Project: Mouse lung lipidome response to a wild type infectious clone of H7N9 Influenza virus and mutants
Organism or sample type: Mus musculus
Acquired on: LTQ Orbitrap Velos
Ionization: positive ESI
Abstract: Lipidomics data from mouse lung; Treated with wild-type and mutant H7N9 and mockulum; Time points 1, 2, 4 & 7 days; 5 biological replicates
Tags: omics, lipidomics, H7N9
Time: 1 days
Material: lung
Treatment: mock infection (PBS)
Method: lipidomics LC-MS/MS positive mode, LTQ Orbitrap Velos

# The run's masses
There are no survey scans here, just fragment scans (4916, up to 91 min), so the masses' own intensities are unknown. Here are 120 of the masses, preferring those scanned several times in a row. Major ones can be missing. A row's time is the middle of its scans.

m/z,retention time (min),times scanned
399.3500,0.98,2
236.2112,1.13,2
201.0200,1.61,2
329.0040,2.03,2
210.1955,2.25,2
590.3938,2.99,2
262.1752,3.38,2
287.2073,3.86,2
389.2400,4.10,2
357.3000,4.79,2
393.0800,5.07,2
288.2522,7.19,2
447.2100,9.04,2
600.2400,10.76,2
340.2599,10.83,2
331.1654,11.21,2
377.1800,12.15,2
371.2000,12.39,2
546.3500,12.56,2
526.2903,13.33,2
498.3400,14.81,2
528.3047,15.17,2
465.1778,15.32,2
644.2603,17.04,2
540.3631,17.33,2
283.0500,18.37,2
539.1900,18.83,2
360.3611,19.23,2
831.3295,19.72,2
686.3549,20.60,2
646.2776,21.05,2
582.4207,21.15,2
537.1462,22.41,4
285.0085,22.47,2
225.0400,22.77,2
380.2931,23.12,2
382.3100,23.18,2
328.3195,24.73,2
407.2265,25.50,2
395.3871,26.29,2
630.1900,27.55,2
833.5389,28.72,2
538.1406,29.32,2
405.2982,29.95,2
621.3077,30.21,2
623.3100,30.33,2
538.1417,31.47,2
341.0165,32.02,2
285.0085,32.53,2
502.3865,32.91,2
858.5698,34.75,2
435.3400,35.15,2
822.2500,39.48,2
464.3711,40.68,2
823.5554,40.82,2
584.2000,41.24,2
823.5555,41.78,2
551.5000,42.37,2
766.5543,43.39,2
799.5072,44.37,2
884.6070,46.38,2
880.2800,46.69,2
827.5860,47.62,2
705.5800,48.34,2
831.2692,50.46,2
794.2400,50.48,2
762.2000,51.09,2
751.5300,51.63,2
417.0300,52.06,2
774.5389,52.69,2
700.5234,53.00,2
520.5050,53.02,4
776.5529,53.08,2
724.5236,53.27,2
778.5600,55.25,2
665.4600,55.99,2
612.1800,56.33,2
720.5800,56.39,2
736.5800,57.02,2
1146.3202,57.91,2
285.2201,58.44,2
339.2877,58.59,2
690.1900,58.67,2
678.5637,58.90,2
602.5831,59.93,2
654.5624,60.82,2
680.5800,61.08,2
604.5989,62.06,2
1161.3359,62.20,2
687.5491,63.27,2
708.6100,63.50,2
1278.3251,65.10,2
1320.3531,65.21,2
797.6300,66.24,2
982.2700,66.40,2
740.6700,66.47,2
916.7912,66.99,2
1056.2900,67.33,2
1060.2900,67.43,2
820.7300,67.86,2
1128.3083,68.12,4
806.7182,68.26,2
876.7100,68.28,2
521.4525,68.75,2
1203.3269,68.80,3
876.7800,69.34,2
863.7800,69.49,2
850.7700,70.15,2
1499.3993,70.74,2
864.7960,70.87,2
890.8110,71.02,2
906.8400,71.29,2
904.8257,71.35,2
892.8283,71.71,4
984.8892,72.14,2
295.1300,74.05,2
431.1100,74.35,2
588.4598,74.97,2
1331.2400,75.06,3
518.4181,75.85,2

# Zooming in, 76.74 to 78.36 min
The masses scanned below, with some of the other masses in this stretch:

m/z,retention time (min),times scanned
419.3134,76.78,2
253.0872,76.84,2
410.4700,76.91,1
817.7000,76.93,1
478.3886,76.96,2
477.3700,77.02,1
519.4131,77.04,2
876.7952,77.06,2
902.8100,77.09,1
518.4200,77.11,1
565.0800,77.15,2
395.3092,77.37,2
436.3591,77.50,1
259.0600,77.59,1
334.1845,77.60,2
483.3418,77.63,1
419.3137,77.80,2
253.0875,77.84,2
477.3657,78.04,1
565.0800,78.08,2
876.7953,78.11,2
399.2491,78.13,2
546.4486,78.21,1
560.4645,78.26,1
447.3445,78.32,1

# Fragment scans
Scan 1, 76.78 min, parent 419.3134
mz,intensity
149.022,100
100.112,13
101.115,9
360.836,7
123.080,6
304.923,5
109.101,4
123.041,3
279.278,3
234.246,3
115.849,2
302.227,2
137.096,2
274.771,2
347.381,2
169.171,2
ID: Likely formula C26H42O4 ([M+H]+, ion C26H43O4+).
Assigned peaks: 123.080 = C8H11O+; 149.022 = C8H5O3+

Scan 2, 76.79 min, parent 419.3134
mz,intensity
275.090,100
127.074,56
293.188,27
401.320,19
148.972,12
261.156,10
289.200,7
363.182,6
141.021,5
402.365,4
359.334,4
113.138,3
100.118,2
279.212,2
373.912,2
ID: Best ion formula, uncertain: C26H43O4+. Some main peaks are unassigned, so the spectrum may be mixed.

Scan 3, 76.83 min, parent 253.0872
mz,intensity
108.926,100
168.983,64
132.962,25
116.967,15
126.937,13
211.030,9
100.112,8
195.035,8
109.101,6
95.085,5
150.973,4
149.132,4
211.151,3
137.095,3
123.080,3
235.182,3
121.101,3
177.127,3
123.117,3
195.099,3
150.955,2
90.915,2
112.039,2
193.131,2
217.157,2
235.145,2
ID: By mass alone: 109.101 C8H13+.

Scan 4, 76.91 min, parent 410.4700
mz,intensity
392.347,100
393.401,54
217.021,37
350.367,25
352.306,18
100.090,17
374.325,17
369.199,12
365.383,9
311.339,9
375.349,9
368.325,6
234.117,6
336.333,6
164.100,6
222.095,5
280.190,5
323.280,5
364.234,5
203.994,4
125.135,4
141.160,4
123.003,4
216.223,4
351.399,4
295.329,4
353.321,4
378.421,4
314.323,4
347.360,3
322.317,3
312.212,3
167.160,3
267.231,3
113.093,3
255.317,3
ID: Best ion formula, uncertain: C28H60N+. Some main peaks are unassigned, so the spectrum may be mixed.

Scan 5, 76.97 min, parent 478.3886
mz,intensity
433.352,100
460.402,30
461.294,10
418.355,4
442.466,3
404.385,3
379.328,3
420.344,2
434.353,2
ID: Tentative formulas, best first: C29H52NO4+ 0.12.

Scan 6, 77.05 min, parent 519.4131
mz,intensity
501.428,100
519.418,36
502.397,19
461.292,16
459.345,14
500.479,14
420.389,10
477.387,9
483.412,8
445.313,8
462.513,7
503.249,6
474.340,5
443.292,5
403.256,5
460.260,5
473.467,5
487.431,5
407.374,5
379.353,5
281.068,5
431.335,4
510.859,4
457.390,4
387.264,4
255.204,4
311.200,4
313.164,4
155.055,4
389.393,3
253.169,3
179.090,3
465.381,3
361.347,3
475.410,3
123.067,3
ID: Best ion formula, uncertain: C31H55N2O4+. A better scan would help confirm this. Some main peaks are unassigned, so the spectrum may be mixed.

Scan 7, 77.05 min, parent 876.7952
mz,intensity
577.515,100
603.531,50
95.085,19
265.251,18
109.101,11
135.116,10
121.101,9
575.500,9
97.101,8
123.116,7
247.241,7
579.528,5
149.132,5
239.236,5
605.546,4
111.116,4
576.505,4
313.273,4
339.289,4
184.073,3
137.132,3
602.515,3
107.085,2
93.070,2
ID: Level 3: TG 52:2 | C55H102O6 | [M+NH4]+.
Assigned peaks: 95.085 = C7H11+; 97.101 = C7H13+; 109.101 = C8H13+; 111.116 = C8H15+; 121.101 = C9H13+; 123.116 = C9H15+; 135.116 = C10H15+; 149.132 = C11H17+; 239.236 = C16H31O+; 247.241 = C18H31+; 265.251 = C18H33O+; 575.500 = C37H67O4+; 577.515 = C37H69O4+; 603.531 = C39H71O4+; 605.546 = C39H73O4+

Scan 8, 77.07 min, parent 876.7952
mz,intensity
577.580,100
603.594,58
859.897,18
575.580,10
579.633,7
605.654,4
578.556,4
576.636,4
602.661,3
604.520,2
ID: Composition C55H106NO6+; not identified further. A better scan would help confirm this.

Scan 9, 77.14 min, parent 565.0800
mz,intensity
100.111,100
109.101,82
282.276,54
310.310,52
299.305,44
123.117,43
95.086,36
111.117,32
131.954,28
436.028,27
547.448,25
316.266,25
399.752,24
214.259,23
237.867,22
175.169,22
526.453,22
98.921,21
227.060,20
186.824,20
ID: Best ion formula, uncertain: C16H27N2O16P2+.
Candidates for C16H26N2O16P2 [M+H]+, with the chance of each: 23% dTDP-D-glucose, Cc1cn(C2CC(O)C(COP(=O)(O)OP(=O)(O)OC3OC(CO)C(O)C(O)C3O)O2)c(=O)[nH]c1=O; 77% other
Assigned peaks: 95.086 = C7H11+; 100.111 = C6H14N+; 109.101 = C8H13+; 111.117 = C8H15+; 123.117 = C9H15+; 175.169 = C10H23O2+; 436.028 = C14H15NO13P+

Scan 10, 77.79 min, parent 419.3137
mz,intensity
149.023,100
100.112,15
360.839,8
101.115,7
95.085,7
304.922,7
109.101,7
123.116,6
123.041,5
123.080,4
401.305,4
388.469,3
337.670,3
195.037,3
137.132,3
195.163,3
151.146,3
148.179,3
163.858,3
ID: Likely formula C26H42O4 ([M+H]+, ion C26H43O4+).
Assigned peaks: 95.085 = C7H11+; 109.101 = C8H13+; 123.080 = C8H11O+; 123.116 = C9H15+; 149.023 = C8H5O3+

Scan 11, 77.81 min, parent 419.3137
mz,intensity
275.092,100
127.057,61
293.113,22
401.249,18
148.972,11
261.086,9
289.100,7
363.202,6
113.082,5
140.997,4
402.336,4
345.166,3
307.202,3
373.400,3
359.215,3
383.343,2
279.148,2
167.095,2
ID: Composition C26H43O4+; not identified further. A better scan would help confirm this. Some main peaks are unassigned, so the spectrum may be mixed.

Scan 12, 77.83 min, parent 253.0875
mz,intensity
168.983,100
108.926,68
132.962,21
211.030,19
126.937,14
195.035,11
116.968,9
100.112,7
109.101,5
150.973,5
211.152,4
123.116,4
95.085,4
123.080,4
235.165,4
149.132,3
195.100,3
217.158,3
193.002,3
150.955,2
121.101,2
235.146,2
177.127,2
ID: By mass alone: 109.101 C8H13+.

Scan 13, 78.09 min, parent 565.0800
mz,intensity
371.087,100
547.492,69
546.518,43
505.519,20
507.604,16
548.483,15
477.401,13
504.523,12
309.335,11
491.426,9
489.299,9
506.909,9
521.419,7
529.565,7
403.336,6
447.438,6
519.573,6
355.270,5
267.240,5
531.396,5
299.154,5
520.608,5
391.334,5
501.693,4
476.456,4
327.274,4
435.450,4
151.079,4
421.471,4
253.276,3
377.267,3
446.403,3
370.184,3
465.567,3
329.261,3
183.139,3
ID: Best ion formula, uncertain: C16H27N2O16P2+.

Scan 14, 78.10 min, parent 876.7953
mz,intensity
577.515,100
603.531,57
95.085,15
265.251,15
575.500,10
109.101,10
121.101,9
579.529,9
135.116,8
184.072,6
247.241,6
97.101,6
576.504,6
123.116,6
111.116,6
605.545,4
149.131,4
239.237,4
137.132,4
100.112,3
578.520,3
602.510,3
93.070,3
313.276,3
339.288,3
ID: Lipid: TG 52:2 (C55H102O6, [M+NH4]+).
Assigned peaks: 95.085 = C7H11+; 97.101 = C7H13+; 109.101 = C8H13+; 111.116 = C8H15+; 121.101 = C9H13+; 123.116 = C9H15+; 135.116 = C10H15+; 149.131 = C11H17+; 239.237 = C16H31O+; 247.241 = C18H31+; 265.251 = C18H33O+; 575.500 = C37H67O4+; 577.515 = C37H69O4+; 603.531 = C39H71O4+

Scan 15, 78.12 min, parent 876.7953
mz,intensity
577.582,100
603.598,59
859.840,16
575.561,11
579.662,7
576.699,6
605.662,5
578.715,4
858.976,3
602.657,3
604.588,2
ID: Composition C55H106NO6+; not identified further. A better scan would help confirm this.

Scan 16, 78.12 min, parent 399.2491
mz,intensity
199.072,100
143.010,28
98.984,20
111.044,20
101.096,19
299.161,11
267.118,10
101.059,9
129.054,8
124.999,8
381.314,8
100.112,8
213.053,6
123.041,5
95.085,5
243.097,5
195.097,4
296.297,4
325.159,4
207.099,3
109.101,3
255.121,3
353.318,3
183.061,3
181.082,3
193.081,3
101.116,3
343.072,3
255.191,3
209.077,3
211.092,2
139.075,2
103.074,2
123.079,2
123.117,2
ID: Likely Tri(butoxyethyl)phosphate, CCCCOCCOP(=O)(OCCOCCCC)OCCOCCCC or a close isomer (C18H39O7P, [M+H]+).
Candidates for C18H39O7P [M+H]+, with the chance of each: 41% Tri(butoxyethyl)phosphate, CCCCOCCOP(=O)(OCCOCCCC)OCCOCCCC; 59% other
Assigned peaks: 95.085 = C7H11+; 98.984 = H4O4P+; 101.059 = C5H9O2+; 101.096 = C6H13O+; 111.044 = C6H7O2+; 124.999 = C2H6O4P+; 129.054 = C6H9O3+; 143.010 = C2H8O5P+; 199.072 = C6H16O5P+; 299.161 = C12H28O6P+ (loss of C6H12O)

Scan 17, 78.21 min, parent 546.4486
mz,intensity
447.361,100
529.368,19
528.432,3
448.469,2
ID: Best ion formula, uncertain: C34H60NO4+.
Assigned peaks: 447.361 = C32H47O+

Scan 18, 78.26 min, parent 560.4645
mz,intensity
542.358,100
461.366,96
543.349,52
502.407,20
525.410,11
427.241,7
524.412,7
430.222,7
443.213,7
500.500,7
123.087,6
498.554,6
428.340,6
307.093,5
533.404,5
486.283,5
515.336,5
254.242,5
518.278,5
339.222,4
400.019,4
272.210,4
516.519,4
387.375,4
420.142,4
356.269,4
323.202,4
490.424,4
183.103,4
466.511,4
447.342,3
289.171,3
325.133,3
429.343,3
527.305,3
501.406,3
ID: Best ion formula, uncertain: C35H62NO4+. A better scan would help confirm this.

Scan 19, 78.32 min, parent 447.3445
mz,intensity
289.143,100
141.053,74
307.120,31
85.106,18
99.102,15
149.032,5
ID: Best ion formula, uncertain: C28H47O4+. A better scan would help confirm this. Some main peaks are unassigned, so the spectrum may be mixed.

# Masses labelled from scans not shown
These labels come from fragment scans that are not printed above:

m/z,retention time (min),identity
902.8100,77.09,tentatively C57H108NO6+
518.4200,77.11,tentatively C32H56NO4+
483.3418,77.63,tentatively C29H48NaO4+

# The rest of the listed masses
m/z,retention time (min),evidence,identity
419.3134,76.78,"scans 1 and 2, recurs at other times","probably C26H42O4 [M+H]+ (perhaps background, or a peak's tail)"
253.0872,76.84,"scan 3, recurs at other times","unknown (perhaps background, or a peak's tail)"
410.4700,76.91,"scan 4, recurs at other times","tentatively C28H60N+ (the spectrum may be mixed) (perhaps background, or a peak's tail)"
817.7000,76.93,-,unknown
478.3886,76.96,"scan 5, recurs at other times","unknown (perhaps background, or a peak's tail)"
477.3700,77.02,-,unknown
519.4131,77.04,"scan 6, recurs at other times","tentatively C31H55N2O4+ (the spectrum may be mixed) (perhaps background, or a peak's tail)"
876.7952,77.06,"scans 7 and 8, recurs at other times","TG 52:2, C55H102O6 [M+NH4]+ (perhaps background, or a peak's tail)"
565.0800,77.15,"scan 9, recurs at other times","tentatively C16H27N2O16P2+ (perhaps background, or a peak's tail)"
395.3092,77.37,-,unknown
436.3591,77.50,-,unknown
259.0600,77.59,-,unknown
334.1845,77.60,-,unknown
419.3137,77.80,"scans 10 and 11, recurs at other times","probably C26H42O4 [M+H]+ (perhaps background, or a peak's tail)"
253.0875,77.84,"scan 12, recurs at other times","unknown (perhaps background, or a peak's tail)"
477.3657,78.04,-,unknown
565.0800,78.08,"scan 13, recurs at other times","tentatively C16H27N2O16P2+ (perhaps background, or a peak's tail)"
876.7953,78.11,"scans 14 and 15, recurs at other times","TG 52:2, C55H102O6 [M+NH4]+ (perhaps background, or a peak's tail)"
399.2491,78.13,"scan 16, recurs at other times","likely Tri(butoxyethyl)phosphate or an isomer, C18H39O7P [M+H]+, usually a lab contaminant (perhaps background, or a peak's tail)"
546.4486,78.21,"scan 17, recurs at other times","tentatively C34H60NO4+ (perhaps background, or a peak's tail)"
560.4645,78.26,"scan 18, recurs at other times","tentatively C35H62NO4+ (perhaps background, or a peak's tail)"
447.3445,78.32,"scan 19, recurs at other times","tentatively C28H47O4+ (the spectrum may be mixed) (perhaps background, or a peak's tail)"